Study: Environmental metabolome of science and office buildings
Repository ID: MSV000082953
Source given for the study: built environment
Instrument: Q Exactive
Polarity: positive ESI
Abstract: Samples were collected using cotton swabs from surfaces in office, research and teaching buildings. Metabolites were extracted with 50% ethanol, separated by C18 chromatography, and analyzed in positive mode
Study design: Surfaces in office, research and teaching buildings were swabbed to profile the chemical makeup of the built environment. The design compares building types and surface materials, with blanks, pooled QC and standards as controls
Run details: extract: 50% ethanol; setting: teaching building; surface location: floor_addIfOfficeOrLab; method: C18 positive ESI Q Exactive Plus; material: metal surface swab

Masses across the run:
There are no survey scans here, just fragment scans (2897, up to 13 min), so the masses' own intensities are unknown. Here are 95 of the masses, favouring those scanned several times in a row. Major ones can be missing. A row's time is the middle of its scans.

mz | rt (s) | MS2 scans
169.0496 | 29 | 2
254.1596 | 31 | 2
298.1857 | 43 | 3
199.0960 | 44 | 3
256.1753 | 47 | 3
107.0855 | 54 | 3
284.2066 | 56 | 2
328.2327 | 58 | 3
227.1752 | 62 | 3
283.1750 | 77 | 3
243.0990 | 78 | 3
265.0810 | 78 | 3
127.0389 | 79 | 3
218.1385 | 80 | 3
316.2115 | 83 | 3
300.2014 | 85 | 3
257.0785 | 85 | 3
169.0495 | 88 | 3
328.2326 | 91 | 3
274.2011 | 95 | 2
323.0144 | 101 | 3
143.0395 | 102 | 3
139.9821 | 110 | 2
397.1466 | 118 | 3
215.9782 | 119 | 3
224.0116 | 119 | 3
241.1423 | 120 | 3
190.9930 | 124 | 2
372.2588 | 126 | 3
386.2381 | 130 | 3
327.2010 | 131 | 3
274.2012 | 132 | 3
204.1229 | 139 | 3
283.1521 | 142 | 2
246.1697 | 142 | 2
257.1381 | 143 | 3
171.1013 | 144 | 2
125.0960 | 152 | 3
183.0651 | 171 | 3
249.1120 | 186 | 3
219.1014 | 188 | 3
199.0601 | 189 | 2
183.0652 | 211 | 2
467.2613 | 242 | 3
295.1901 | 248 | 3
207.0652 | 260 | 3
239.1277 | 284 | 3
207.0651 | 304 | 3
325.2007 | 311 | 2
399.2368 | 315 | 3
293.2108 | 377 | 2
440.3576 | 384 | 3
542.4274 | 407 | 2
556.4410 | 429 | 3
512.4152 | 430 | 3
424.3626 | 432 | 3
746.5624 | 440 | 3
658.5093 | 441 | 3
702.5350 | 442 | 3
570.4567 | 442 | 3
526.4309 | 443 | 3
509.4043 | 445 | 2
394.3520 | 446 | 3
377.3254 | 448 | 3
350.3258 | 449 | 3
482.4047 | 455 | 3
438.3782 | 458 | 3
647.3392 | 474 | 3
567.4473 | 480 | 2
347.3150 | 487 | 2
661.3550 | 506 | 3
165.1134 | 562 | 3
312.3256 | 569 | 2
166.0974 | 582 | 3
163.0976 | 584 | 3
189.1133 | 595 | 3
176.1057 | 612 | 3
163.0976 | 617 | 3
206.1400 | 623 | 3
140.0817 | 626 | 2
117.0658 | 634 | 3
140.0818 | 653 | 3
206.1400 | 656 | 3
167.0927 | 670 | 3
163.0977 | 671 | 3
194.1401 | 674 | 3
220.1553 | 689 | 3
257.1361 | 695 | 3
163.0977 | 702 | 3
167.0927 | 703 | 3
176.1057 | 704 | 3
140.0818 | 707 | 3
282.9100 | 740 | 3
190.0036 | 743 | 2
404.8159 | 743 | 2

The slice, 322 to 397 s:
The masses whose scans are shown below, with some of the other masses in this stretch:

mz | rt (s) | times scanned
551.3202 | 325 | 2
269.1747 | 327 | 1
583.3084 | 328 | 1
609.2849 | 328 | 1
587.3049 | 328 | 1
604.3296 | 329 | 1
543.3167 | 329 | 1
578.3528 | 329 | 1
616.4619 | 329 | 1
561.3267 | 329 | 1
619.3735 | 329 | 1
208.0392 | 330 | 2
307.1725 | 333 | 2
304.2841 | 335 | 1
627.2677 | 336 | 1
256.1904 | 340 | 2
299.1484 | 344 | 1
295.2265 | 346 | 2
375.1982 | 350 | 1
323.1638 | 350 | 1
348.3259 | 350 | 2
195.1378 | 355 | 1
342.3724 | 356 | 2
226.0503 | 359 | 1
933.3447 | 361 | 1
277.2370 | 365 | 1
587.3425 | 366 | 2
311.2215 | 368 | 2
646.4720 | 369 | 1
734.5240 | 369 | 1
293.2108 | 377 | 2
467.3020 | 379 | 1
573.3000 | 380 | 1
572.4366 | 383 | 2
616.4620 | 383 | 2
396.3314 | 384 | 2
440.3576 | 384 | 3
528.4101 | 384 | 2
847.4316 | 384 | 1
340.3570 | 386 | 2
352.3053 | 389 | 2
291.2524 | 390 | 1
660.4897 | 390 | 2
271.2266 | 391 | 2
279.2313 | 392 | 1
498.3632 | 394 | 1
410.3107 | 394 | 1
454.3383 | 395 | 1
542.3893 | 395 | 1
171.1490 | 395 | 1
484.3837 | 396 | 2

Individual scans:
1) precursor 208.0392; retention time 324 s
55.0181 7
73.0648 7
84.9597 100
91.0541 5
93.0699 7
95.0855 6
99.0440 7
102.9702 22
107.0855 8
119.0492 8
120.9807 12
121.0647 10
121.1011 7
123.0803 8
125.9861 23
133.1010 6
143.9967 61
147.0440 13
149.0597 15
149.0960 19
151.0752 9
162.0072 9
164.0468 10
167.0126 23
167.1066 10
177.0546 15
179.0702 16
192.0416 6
Probably not a sample metabolite as such: calcium adduct ion, CaC7H10N3O2+. This scan alone may not settle the call.

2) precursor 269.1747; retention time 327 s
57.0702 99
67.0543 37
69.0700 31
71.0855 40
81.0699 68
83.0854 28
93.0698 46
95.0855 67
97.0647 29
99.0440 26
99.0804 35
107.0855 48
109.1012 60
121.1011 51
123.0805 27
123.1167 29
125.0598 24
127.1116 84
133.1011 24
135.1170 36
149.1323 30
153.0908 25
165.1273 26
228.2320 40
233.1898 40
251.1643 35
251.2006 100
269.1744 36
The ion is C15H25O4+.

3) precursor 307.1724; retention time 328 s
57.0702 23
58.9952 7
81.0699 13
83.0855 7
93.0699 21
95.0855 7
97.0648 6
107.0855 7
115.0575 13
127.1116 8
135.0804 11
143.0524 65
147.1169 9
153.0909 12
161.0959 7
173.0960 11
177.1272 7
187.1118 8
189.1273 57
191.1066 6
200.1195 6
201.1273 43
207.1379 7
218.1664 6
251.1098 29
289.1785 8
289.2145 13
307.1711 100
Candidate ion formulas, none certain: C18H27O2S+, score 0.80. Neutral losses: C4H8 to 251.1098. Small ions: 147.1169 C11H15+, 135.0804 C9H11O+, 93.0699 C7H9+, 81.0699 C6H9+, 57.0702 C4H9+.

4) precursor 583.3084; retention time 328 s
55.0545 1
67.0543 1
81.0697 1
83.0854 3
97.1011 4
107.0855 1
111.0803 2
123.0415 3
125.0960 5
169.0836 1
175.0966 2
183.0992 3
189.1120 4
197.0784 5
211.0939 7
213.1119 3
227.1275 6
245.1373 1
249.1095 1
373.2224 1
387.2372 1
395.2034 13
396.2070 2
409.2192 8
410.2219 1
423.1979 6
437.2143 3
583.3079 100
Tentative composition C28H48NaO11+.

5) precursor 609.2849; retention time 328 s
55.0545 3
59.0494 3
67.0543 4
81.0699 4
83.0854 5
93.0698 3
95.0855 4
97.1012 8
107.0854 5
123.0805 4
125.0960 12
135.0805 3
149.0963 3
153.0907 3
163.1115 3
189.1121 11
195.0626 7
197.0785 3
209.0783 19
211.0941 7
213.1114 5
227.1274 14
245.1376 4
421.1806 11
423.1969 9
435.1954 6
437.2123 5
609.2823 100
Small ions: 125.0960 C8H13O+, 123.0805 C8H11O+, 107.0854 C8H11+, 97.1012 C7H13+, 83.0854 C6H11+.

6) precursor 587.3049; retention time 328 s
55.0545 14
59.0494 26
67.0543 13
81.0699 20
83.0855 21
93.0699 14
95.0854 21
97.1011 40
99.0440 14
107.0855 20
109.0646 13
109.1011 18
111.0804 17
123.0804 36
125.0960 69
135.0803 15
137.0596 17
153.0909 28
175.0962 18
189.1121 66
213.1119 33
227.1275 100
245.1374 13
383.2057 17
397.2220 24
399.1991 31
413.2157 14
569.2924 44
Likely formula C29H46O12 ([M+H]+, ion C29H47O12+).

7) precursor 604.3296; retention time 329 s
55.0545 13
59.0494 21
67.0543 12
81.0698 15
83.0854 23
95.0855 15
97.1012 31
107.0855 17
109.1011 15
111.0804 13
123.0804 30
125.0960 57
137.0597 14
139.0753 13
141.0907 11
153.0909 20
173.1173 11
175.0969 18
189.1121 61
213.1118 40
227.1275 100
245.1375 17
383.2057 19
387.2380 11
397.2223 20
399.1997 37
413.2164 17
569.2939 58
Appears at about the same time as scan 6, and the two masses fit one molecule, C29H46O12, as [M+H]+ there and [M+NH4]+ here. So this ion is probably C29H50NO12+.

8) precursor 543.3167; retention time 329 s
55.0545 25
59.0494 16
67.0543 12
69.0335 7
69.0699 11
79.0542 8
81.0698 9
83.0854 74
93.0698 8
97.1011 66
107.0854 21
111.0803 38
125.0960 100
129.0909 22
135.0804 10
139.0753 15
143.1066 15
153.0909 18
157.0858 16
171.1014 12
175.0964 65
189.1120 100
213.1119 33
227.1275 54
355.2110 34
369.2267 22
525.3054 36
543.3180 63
Tentative composition C28H47O10+. This scan alone may not settle the call.

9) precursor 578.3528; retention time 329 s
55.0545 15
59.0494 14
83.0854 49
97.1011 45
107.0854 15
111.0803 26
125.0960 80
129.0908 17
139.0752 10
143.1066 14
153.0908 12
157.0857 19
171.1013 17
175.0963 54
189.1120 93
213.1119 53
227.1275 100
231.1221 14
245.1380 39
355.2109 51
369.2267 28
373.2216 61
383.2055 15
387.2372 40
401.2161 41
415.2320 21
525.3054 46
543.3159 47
Tentative composition C28H52NO11+.

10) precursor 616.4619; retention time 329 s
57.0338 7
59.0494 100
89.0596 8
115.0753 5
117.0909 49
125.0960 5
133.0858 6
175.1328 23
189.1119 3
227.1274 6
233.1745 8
Likely PPG (10), CC(O)COC(C)COC(C)COC(C)COC(C)COC(C)COC(C)COC(C)COC(C)COC(C)CO (C30H62O11, [M+NH4]+).
Structure candidates for C30H62O11 [M+NH4]+, most likely first: PPG (10), CC(O)COC(C)COC(C)COC(C)COC(C)COC(C)COC(C)COC(C)COC(C)COC(C)CO: 0.79 | CC(O)COC(C)COC(C)COC(C)COC(C)COCC(C)OCC(C)OCC(C)OCC(C)OCC(C)O: 0.06 | other: 0.15

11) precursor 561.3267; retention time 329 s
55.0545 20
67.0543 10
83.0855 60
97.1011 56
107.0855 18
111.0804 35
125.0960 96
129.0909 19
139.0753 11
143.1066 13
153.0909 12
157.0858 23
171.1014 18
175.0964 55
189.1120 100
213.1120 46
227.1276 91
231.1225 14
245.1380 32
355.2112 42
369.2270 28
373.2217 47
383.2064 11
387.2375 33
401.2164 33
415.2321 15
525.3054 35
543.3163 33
Tentative composition C28H49O11+.

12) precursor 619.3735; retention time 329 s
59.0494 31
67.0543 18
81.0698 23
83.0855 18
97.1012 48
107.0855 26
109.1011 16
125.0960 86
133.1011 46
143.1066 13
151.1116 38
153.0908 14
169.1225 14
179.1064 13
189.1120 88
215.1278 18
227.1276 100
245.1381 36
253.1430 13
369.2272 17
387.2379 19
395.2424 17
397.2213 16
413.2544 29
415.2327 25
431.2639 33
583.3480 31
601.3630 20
Neutral losses: H2O to 601.3630. Small ions: 151.1116 C10H15O+, 133.1011 C10H13+, 125.0960 C8H13O+, 97.1012 C7H13+, 59.0494 C3H7O+.

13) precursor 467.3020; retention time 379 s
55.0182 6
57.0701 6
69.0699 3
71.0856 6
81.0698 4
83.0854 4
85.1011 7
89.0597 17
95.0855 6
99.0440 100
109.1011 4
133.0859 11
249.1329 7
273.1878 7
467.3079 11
Tentative composition C27H39N4O3+. This ion alone may not settle the call.

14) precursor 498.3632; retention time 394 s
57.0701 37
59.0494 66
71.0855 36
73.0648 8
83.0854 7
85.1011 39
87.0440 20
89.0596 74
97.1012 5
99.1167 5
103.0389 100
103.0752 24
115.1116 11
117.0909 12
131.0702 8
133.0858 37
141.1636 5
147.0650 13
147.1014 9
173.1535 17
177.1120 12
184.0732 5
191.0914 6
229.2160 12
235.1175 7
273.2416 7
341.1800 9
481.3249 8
[M+NH4]+ of C24H48O9; a weak lead is CCCCCCCCCCOCCOCCOCCOCCOCCOCCOCC(=O)O or something close to it.

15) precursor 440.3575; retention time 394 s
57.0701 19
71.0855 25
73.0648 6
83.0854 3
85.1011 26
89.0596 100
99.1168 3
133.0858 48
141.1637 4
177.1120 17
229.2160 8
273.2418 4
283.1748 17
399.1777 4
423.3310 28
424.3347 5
[M+NH4]+ of C22H46O7; a weak lead is CCCCCCCCCCOCCOCCOCCOCCOCCOCCO or something close to it. Likely class: Organooxygen compounds.

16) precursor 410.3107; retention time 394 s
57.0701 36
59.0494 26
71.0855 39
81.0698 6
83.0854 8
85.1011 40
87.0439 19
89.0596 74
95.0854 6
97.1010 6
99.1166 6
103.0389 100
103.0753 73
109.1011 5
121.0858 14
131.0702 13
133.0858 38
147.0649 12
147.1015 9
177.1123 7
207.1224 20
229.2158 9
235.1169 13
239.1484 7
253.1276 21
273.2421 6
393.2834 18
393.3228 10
[M+NH4]+ of C20H40O7; a weak lead is 2-[2-[2-[2-(2-decoxyethoxy)ethoxy]ethoxy]ethoxy]acetic acid, CCCCCCCCCCOCCOCCOCCOCCOCC(=O)O or something close to it. Likely class: Carboxylic acids and derivatives.

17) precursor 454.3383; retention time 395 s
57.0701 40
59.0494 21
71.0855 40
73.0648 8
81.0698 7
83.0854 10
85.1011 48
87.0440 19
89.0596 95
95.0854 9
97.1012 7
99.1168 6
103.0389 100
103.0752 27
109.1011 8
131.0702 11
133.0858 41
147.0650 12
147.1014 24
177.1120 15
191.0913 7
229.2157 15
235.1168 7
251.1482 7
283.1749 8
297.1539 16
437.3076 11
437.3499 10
[M+NH4]+ of C22H44O8; a weak lead is CCCCCCCCCCOCCOCCOCCOCCOCCOCC(=O)O or something close to it.

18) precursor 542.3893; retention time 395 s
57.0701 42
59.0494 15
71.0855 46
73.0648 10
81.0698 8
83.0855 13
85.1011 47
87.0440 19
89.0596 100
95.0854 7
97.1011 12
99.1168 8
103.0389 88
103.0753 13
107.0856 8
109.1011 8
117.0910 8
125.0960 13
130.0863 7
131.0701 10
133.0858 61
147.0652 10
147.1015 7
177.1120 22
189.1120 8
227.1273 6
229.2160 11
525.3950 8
[M+NH4]+ of C26H52O10; a weak lead is CCCCCCCCCCOCCOCCOCCOCCOCCOCCOCCOCC(=O)O or something close to it.

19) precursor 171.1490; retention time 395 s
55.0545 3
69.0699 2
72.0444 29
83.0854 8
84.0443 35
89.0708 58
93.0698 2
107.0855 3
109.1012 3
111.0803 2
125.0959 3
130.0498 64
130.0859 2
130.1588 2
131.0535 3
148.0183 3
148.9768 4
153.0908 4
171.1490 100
Likely formula C9H18N2O ([M+H]+, ion C9H19N2O+).
Structure candidates for C9H18N2O [M+H]+, most likely first: 3-Cyclohexyl-1,1-dimethylurea, CN(C)C(=O)NC1CCCCC1: 0.14 | other: 0.86

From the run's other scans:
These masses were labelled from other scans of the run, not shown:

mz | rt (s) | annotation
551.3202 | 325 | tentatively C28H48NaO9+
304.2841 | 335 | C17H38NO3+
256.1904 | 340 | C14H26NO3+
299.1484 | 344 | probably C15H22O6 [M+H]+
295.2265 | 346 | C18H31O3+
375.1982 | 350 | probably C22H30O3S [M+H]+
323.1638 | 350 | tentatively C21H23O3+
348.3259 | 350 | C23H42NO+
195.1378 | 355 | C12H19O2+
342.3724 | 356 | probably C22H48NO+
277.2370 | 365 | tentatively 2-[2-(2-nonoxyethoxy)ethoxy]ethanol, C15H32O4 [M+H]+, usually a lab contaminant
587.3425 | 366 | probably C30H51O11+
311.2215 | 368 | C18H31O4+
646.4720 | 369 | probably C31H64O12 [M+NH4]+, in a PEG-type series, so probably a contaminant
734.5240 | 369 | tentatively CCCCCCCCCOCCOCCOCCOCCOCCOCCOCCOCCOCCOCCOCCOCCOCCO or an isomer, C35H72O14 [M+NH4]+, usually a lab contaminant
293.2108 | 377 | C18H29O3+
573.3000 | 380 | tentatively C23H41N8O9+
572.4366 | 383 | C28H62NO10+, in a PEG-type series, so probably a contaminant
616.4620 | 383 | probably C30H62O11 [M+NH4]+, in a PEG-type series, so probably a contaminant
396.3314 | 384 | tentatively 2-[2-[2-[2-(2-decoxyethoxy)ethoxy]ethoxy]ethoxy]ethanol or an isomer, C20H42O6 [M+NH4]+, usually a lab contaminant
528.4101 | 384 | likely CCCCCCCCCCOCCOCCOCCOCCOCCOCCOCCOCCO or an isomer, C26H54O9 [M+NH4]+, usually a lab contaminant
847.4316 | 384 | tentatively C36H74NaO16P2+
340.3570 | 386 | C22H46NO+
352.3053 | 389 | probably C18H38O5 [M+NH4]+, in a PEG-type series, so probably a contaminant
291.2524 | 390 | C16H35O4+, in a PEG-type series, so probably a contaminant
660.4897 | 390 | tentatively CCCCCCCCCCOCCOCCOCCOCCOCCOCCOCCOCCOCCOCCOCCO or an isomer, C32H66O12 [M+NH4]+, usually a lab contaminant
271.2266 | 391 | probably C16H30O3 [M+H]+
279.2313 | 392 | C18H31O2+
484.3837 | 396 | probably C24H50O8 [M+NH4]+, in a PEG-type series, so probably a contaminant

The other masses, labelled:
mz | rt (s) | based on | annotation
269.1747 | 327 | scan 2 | C15H25O4+
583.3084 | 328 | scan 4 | tentatively C28H48NaO11+
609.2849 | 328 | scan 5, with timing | probably [M+Na]+ of the molecule that gives 587.3049 (C29H46O12)
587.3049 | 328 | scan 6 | probably C29H46O12 [M+H]+
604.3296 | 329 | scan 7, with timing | probably [M+NH4]+ of the molecule that gives 587.3049 (C29H46O12)
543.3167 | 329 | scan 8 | tentatively C28H47O10+
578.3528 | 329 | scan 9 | tentatively C28H52NO11+
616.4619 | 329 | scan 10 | likely PPG (10), C30H62O11 [M+NH4]+, usually a lab contaminant
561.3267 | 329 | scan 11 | tentatively C28H49O11+
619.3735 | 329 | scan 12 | unknown
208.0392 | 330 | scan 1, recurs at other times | probably a calcium adduct ion (perhaps background, or a peak's tail)
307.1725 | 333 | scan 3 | unknown
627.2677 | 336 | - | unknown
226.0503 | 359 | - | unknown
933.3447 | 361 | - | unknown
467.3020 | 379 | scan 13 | tentatively C27H39N4O3+
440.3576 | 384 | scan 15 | tentatively CCCCCCCCCCOCCOCCOCCOCCOCCOCCO or an isomer, C22H46O7 [M+NH4]+, usually a lab contaminant
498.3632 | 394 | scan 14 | tentatively CCCCCCCCCCOCCOCCOCCOCCOCCOCCOCC(=O)O or an isomer, C24H48O9 [M+NH4]+, usually a lab contaminant
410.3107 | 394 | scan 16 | tentatively 2-[2-[2-[2-(2-decoxyethoxy)ethoxy]ethoxy]ethoxy]acetic acid or an isomer, C20H40O7 [M+NH4]+, usually a lab contaminant
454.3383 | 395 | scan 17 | tentatively CCCCCCCCCCOCCOCCOCCOCCOCCOCC(=O)O or an isomer, C22H44O8 [M+NH4]+, usually a lab contaminant
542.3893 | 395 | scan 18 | tentatively CCCCCCCCCCOCCOCCOCCOCCOCCOCCOCCOCC(=O)O or an isomer, C26H52O10 [M+NH4]+, usually a lab contaminant
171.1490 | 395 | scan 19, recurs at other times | probably C9H18N2O [M+H]+ (perhaps background, or a peak's tail)

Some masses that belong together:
- At 328 s, 3 masses probably come from one molecule, C29H46O12: 587.3049 [M+H]+, 609.2849 [M+Na]+ and 604.3296 [M+NH4]+.